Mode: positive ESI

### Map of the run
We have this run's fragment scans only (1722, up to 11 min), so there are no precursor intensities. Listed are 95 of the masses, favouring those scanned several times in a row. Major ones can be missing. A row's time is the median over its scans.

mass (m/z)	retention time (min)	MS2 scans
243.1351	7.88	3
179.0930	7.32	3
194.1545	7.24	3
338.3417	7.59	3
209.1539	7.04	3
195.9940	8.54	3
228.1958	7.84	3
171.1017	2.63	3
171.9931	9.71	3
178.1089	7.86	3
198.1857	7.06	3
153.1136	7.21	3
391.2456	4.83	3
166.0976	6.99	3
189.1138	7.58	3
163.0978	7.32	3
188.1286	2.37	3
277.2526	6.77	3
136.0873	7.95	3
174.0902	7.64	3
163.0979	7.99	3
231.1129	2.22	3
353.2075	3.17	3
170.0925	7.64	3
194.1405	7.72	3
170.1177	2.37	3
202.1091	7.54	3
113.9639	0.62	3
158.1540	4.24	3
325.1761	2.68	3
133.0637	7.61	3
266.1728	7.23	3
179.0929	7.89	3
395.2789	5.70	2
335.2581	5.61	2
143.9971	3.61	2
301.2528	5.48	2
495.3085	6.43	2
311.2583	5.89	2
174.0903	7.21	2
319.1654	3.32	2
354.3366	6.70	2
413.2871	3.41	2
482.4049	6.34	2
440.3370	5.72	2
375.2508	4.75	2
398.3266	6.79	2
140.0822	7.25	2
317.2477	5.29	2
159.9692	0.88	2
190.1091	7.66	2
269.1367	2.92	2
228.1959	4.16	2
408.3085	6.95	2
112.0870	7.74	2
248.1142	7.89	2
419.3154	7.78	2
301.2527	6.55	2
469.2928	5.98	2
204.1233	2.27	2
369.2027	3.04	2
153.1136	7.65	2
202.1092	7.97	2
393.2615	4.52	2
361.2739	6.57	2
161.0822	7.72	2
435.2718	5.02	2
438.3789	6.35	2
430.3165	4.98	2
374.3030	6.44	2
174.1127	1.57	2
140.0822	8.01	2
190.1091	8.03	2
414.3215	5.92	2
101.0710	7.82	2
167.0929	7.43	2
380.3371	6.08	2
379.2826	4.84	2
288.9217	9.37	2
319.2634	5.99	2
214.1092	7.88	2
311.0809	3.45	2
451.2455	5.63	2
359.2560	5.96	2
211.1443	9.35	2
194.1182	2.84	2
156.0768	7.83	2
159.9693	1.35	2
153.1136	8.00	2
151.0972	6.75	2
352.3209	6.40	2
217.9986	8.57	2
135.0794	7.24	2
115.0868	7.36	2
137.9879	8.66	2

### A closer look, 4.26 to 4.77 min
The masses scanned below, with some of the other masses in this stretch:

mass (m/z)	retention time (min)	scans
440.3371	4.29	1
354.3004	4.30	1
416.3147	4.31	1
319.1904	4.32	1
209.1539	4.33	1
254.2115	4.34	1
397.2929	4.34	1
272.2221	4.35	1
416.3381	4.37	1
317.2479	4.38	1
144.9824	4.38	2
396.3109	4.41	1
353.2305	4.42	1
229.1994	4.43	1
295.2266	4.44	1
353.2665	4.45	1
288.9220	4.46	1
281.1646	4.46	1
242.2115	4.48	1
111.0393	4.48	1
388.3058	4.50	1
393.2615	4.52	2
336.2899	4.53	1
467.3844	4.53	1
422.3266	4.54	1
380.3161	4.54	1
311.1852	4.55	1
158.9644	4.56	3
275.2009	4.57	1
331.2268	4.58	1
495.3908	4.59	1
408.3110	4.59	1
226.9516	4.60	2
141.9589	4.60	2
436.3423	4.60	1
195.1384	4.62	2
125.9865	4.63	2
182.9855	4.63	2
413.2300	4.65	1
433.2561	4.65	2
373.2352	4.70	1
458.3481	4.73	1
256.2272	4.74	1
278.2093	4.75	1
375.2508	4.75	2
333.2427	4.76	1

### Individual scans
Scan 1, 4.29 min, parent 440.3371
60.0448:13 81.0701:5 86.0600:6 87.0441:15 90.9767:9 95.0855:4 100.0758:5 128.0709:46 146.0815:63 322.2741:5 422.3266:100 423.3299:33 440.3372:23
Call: Ion formula C25H46NO5+; adduct and structure open. (p = 0.97).
Fragment ions:
- m/z 60.0448 C2H6NO+
- m/z 81.0701 C6H9+
- m/z 86.0600 C4H8NO+
- m/z 87.0441 C4H7O2+
- m/z 95.0855 C7H11+
- m/z 100.0758 C5H10NO+
- m/z 128.0709 C6H10NO2+
- m/z 146.0815 C6H12NO3+
- m/z 322.2741 C20H36NO2+
- m/z 422.3266 C25H44NO4+ (loss of H2O)
- m/z 440.3372 C25H46NO5+ (precursor)

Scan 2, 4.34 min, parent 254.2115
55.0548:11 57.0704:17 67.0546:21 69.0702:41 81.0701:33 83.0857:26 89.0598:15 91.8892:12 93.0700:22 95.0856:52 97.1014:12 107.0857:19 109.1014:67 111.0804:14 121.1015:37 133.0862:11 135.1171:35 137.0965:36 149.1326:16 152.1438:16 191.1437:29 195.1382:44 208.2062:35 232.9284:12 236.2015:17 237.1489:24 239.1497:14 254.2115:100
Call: Ion formula C15H28NO2+; adduct and structure open. (p = 1.00).
Fragment ions:
- m/z 55.0548 C4H7+
- m/z 57.0704 C4H9+
- m/z 67.0546 C5H7+
- m/z 69.0702 C5H9+
- m/z 81.0701 C6H9+
- m/z 83.0857 C6H11+
- m/z 93.0700 C7H9+
- m/z 95.0856 C7H11+
- m/z 97.1014 C7H13+
- m/z 107.0857 C8H11+
- m/z 109.1014 C8H13+
- m/z 111.0804 C7H11O+
- m/z 121.1015 C9H13+
- m/z 135.1171 C10H15+
- m/z 137.0965 C9H13O+
- m/z 149.1326 C11H17+
- m/z 152.1438 C10H18N+
- m/z 191.1437 C13H19O+
- m/z 195.1382 C12H19O2+ (loss of C3H9N)
- m/z 208.2062 C14H26N+ (loss of CH2O2)
- m/z 236.2015 C15H26NO+ (loss of H2O)
- m/z 254.2115 C15H28NO2+ (precursor)

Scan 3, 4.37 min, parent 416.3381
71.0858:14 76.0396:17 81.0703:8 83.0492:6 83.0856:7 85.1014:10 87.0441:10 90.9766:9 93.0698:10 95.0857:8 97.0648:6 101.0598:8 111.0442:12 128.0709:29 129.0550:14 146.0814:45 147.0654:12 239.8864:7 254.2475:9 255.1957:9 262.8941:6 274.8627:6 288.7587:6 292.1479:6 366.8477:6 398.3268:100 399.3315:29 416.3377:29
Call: Ion formula probably C23H46NO5+. (p = 0.73).
Fragment ions:
- m/z 71.0858 C5H11+
- m/z 76.0396 C2H6NO2+
- m/z 81.0703 C6H9+
- m/z 83.0492 C5H7O+
- m/z 83.0856 C6H11+
- m/z 85.1014 C6H13+
- m/z 87.0441 C4H7O2+
- m/z 93.0698 C7H9+
- m/z 95.0857 C7H11+
- m/z 97.0648 C6H9O+
- m/z 101.0598 C5H9O2+
- m/z 111.0442 C6H7O2+
- m/z 128.0709 C6H10NO2+
- m/z 129.0550 C6H9O3+
- m/z 146.0814 C6H12NO3+
- m/z 147.0654 C6H11O4+
- m/z 254.2475 C16H32NO+
- m/z 255.1957 C15H27O3+
- m/z 398.3268 C23H44NO4+ (loss of H2O)
- m/z 416.3377 C23H46NO5+ (precursor)

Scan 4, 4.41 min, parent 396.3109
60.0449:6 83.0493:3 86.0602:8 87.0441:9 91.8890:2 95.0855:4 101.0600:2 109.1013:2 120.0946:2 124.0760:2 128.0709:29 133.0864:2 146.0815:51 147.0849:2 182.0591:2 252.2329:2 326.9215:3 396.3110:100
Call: Ion formula C23H42NO4+; adduct and structure open. (p = 0.98).
Fragment ions:
- m/z 60.0449 C2H6NO+
- m/z 83.0493 C5H7O+
- m/z 86.0602 C4H8NO+
- m/z 87.0441 C4H7O2+
- m/z 95.0855 C7H11+
- m/z 101.0600 C5H9O2+
- m/z 109.1013 C8H13+
- m/z 124.0760 C7H10NO+
- m/z 128.0709 C6H10NO2+
- m/z 146.0815 C6H12NO3+
- m/z 252.2329 C16H30NO+
- m/z 396.3110 C23H42NO4+ (precursor)

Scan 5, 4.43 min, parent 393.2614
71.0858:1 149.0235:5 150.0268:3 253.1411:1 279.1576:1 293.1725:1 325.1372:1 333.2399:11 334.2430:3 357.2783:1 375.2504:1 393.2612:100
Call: C21H38NaO5+; most likely C21H38O5 as [M+Na]+. No structure assigned. (p = 0.97).
Fragment ions:
- m/z 71.0858 C5H11+
- m/z 253.1411 C12H22NaO4+
- m/z 279.1576 C14H24NaO4+
- m/z 293.1725 C15H26NaO4+
- m/z 333.2399 C19H34NaO3+ (loss of C2H4O2)
- m/z 375.2504 C21H36NaO4+ (loss of H2O)
- m/z 393.2612 C21H38NaO5+ (precursor)

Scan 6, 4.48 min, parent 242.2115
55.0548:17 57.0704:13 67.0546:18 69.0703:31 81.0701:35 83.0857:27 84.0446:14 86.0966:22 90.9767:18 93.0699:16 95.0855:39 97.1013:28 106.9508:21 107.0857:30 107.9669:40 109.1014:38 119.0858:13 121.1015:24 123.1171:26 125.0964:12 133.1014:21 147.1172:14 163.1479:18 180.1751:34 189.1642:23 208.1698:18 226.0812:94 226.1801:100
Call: Ion formula C14H28NO2+; adduct and structure open. (p = 1.00).
Fragment ions:
- m/z 55.0548 C4H7+
- m/z 57.0704 C4H9+
- m/z 67.0546 C5H7+
- m/z 69.0703 C5H9+
- m/z 81.0701 C6H9+
- m/z 83.0857 C6H11+
- m/z 93.0699 C7H9+
- m/z 95.0855 C7H11+
- m/z 97.1013 C7H13+
- m/z 107.0857 C8H11+
- m/z 109.1014 C8H13+
- m/z 119.0858 C9H11+
- m/z 121.1015 C9H13+
- m/z 123.1171 C9H15+
- m/z 125.0964 C8H13O+
- m/z 133.1014 C10H13+
- m/z 147.1172 C11H15+
- m/z 163.1479 C12H19+
- m/z 180.1751 C12H22N+ (loss of C2H6O2)
- m/z 189.1642 C14H21+ (loss of 2 H2O + NH3)
- m/z 208.1698 C13H22NO+
- m/z 226.1801 C13H24NO2+ (loss of CH4)

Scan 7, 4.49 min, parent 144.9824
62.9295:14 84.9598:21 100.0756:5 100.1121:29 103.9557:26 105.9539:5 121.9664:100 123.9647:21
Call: Likely inorganic or metal-containing ion. A better scan would help confirm this. (p = 0.78)

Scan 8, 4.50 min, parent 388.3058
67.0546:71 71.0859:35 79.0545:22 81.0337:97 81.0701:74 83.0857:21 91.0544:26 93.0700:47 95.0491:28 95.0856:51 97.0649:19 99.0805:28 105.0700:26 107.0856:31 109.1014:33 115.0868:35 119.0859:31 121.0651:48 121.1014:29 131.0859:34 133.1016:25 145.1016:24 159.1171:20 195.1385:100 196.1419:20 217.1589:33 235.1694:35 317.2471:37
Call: Elutes with scan 5, and the two masses fit one molecule, C21H38O5, as [M+Na]+ there and [M+NH4]+ here. The ion is then C21H42NO5+.
Fragment ions:
- m/z 67.0546 C5H7+
- m/z 71.0859 C5H11+
- m/z 79.0545 C6H7+
- m/z 81.0337 C5H5O+
- m/z 81.0701 C6H9+
- m/z 83.0857 C6H11+
- m/z 91.0544 C7H7+
- m/z 93.0700 C7H9+
- m/z 95.0491 C6H7O+
- m/z 95.0856 C7H11+
- m/z 97.0649 C6H9O+
- m/z 99.0805 C6H11O+
- m/z 105.0700 C8H9+
- m/z 107.0856 C8H11+
- m/z 109.1014 C8H13+
- m/z 119.0859 C9H11+
- m/z 121.0651 C8H9O+
- m/z 121.1014 C9H13+
- m/z 131.0859 C10H11+
- m/z 133.1016 C10H13+
- m/z 145.1016 C11H13+
- m/z 159.1171 C12H15+
- m/z 195.1385 C12H19O2+
- m/z 317.2471 C21H33O2+

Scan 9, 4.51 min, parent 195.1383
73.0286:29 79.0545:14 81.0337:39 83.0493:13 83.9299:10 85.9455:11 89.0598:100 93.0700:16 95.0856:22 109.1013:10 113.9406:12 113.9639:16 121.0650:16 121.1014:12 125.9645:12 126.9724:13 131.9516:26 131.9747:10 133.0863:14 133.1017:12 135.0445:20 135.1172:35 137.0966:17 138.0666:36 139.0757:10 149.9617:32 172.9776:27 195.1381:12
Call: C12H19O2+; most likely C12H18O2 as [M+H]+. No structure assigned. (p = 0.92).
Fragment ions:
- m/z 73.0286 C3H5O2+
- m/z 79.0545 C6H7+
- m/z 81.0337 C5H5O+
- m/z 83.0493 C5H7O+
- m/z 93.0700 C7H9+
- m/z 95.0856 C7H11+
- m/z 109.1013 C8H13+ (loss of C4H6O2)
- m/z 121.0650 C8H9O+ (loss of C4H10O)
- m/z 121.1014 C9H13+ (loss of C3H6O2)
- m/z 133.1017 C10H13+ (loss of C2H6O2)
- m/z 135.1172 C10H15+ (loss of C2H4O2)
- m/z 137.0966 C9H13O+ (loss of C3H6O)
- m/z 139.0757 C8H11O2+ (loss of C4H8)
- m/z 195.1381 C12H19O2+ (precursor)

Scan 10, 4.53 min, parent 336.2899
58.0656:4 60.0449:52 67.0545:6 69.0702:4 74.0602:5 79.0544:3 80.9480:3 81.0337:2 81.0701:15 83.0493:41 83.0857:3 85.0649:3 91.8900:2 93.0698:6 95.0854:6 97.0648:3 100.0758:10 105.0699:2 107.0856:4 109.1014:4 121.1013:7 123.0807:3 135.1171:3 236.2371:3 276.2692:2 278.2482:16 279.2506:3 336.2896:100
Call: Ion formula C21H38NO2+; adduct and structure open. (p = 0.99).
Fragment ions:
- m/z 58.0656 C3H8N+
- m/z 60.0449 C2H6NO+
- m/z 67.0545 C5H7+
- m/z 69.0702 C5H9+
- m/z 74.0602 C3H8NO+
- m/z 79.0544 C6H7+
- m/z 81.0337 C5H5O+
- m/z 81.0701 C6H9+
- m/z 83.0493 C5H7O+
- m/z 83.0857 C6H11+
- m/z 85.0649 C5H9O+
- m/z 93.0698 C7H9+
- m/z 95.0854 C7H11+
- m/z 97.0648 C6H9O+
- m/z 100.0758 C5H10NO+
- m/z 105.0699 C8H9+
- m/z 107.0856 C8H11+
- m/z 109.1014 C8H13+
- m/z 121.1013 C9H13+
- m/z 123.0807 C8H11O+
- m/z 135.1171 C10H15+
- m/z 236.2371 C16H30N+
- m/z 276.2692 C19H34N+ (loss of C2H4O2)
- m/z 278.2482 C18H32NO+ (loss of C3H6O)
- m/z 336.2896 C21H38NO2+ (precursor)

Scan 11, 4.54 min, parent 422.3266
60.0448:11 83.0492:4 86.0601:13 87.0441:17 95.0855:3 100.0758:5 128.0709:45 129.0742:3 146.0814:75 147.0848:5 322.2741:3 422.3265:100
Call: Ion formula probably C25H44NO4+. (p = 0.72).
Fragment ions:
- m/z 60.0448 C2H6NO+
- m/z 83.0492 C5H7O+
- m/z 86.0601 C4H8NO+
- m/z 87.0441 C4H7O2+
- m/z 95.0855 C7H11+
- m/z 100.0758 C5H10NO+
- m/z 128.0709 C6H10NO2+
- m/z 146.0814 C6H12NO3+
- m/z 322.2741 C20H36NO2+
- m/z 422.3265 C25H44NO4+ (precursor)

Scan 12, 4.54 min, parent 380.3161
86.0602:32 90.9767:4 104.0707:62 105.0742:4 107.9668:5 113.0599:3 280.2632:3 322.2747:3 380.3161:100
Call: Ion formula C23H42NO3+; adduct and structure open. (p = 0.99).
Fragment ions:
- m/z 86.0602 C4H8NO+
- m/z 104.0707 C4H10NO2+
- m/z 113.0599 C6H9O2+
- m/z 280.2632 C18H34NO+
- m/z 322.2747 C20H36NO2+ (loss of C3H6O)
- m/z 380.3161 C23H42NO3+ (precursor)

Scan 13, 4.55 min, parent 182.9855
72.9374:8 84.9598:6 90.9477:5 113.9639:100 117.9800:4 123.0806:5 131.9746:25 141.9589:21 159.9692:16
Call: Likely inorganic or metal-containing ion. (p = 0.80)

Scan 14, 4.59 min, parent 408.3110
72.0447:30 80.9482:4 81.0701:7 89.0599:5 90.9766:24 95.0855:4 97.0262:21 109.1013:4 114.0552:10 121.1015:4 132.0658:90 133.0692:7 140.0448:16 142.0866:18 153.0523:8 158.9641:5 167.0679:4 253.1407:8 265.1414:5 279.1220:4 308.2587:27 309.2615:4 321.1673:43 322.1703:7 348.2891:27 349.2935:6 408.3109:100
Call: Ion formula C24H42NO4+; adduct and structure open. (p = 0.97).
Fragment ions:
- m/z 72.0447 C3H6NO+
- m/z 81.0701 C6H9+
- m/z 95.0855 C7H11+
- m/z 109.1013 C8H13+
- m/z 114.0552 C5H8NO2+
- m/z 121.1015 C9H13+
- m/z 132.0658 C5H10NO3+
- m/z 142.0866 C7H12NO2+
- m/z 308.2587 C19H34NO2+
- m/z 348.2891 C22H38NO2+ (loss of C2H4O2)
- m/z 408.3109 C24H42NO4+ (precursor)

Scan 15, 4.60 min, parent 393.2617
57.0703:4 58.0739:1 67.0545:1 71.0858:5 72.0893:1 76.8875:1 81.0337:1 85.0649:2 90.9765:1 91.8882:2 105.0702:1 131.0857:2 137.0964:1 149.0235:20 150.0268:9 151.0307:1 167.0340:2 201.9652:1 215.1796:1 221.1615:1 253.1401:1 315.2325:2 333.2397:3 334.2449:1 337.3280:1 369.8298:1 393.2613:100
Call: Ion formula C21H38NaO5+; adduct and structure open. A better scan would help confirm this.

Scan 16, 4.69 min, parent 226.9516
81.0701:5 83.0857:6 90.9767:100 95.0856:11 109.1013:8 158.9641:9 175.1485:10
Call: Likely salt cluster ion. (p = 0.97)

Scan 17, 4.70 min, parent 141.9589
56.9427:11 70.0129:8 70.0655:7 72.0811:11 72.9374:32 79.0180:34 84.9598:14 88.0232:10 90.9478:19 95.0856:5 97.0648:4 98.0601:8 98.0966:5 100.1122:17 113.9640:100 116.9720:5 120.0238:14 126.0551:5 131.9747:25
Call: Likely inorganic or metal-containing ion. (p = 0.80)

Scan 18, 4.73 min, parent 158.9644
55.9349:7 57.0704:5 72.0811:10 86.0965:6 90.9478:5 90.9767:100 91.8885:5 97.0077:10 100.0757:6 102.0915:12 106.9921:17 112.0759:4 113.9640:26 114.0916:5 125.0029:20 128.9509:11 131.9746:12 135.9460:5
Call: No confident formula. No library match.

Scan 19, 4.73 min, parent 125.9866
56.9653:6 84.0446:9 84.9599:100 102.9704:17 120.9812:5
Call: Likely calcium adduct ion: CaC3H4NO2+. (p = 0.65)

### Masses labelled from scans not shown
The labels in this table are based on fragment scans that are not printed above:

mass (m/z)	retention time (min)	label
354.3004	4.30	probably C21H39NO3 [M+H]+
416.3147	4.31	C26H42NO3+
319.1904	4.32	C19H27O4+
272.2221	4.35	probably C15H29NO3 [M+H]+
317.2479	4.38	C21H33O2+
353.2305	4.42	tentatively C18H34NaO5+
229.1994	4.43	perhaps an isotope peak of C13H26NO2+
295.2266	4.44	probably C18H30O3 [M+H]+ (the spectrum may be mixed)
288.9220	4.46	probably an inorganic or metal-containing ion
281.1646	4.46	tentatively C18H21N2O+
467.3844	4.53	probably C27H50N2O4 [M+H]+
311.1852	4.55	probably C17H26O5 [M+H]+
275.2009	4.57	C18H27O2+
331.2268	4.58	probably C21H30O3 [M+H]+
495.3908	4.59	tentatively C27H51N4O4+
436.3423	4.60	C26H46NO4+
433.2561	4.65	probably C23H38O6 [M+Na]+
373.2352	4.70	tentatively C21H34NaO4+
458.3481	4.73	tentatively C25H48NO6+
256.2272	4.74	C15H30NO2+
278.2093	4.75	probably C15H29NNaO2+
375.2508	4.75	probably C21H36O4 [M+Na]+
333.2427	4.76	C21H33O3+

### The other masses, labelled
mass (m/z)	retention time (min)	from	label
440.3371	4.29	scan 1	C25H46NO5+
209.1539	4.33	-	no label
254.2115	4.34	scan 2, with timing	probably [M+H-H2O]+ of the molecule that gives 272.2221 (C15H29NO3)
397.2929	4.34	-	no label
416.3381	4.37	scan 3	tentatively C23H46NO5+
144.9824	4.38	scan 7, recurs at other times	probably an inorganic or metal-containing ion (perhaps background, or a peak's tail)
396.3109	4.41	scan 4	C23H42NO4+
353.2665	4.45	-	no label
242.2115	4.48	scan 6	C14H28NO2+
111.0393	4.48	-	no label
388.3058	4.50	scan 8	probably C21H38O5 [M+NH4]+
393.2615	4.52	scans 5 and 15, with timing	probably [M+Na]+ of the molecule that gives 388.3058 (C21H38O5)
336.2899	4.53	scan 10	C21H38NO2+
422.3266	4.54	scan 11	tentatively C25H44NO4+
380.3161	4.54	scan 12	C23H42NO3+
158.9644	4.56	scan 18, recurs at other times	no label (perhaps background, or a peak's tail)
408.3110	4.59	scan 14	C24H42NO4+
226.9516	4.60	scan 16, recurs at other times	probably a salt cluster ion (perhaps background, or a peak's tail)
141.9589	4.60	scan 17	probably an inorganic or metal-containing ion
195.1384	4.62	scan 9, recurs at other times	probably C12H18O2 [M+H]+ (perhaps background, or a peak's tail)
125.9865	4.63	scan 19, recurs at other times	probably a calcium adduct ion (perhaps background, or a peak's tail)
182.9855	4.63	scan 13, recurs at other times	probably an inorganic or metal-containing ion (perhaps background, or a peak's tail)
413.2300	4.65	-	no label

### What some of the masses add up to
- At 4.35 min, 2 masses probably come from one molecule, C15H29NO3: 272.2221 [M+H]+ and 254.2115 [M+H-H2O]+.
- At 4.50 min, 2 masses probably come from one molecule, C21H38O5: 388.3058 [M+NH4]+ and 393.2615 [M+Na]+.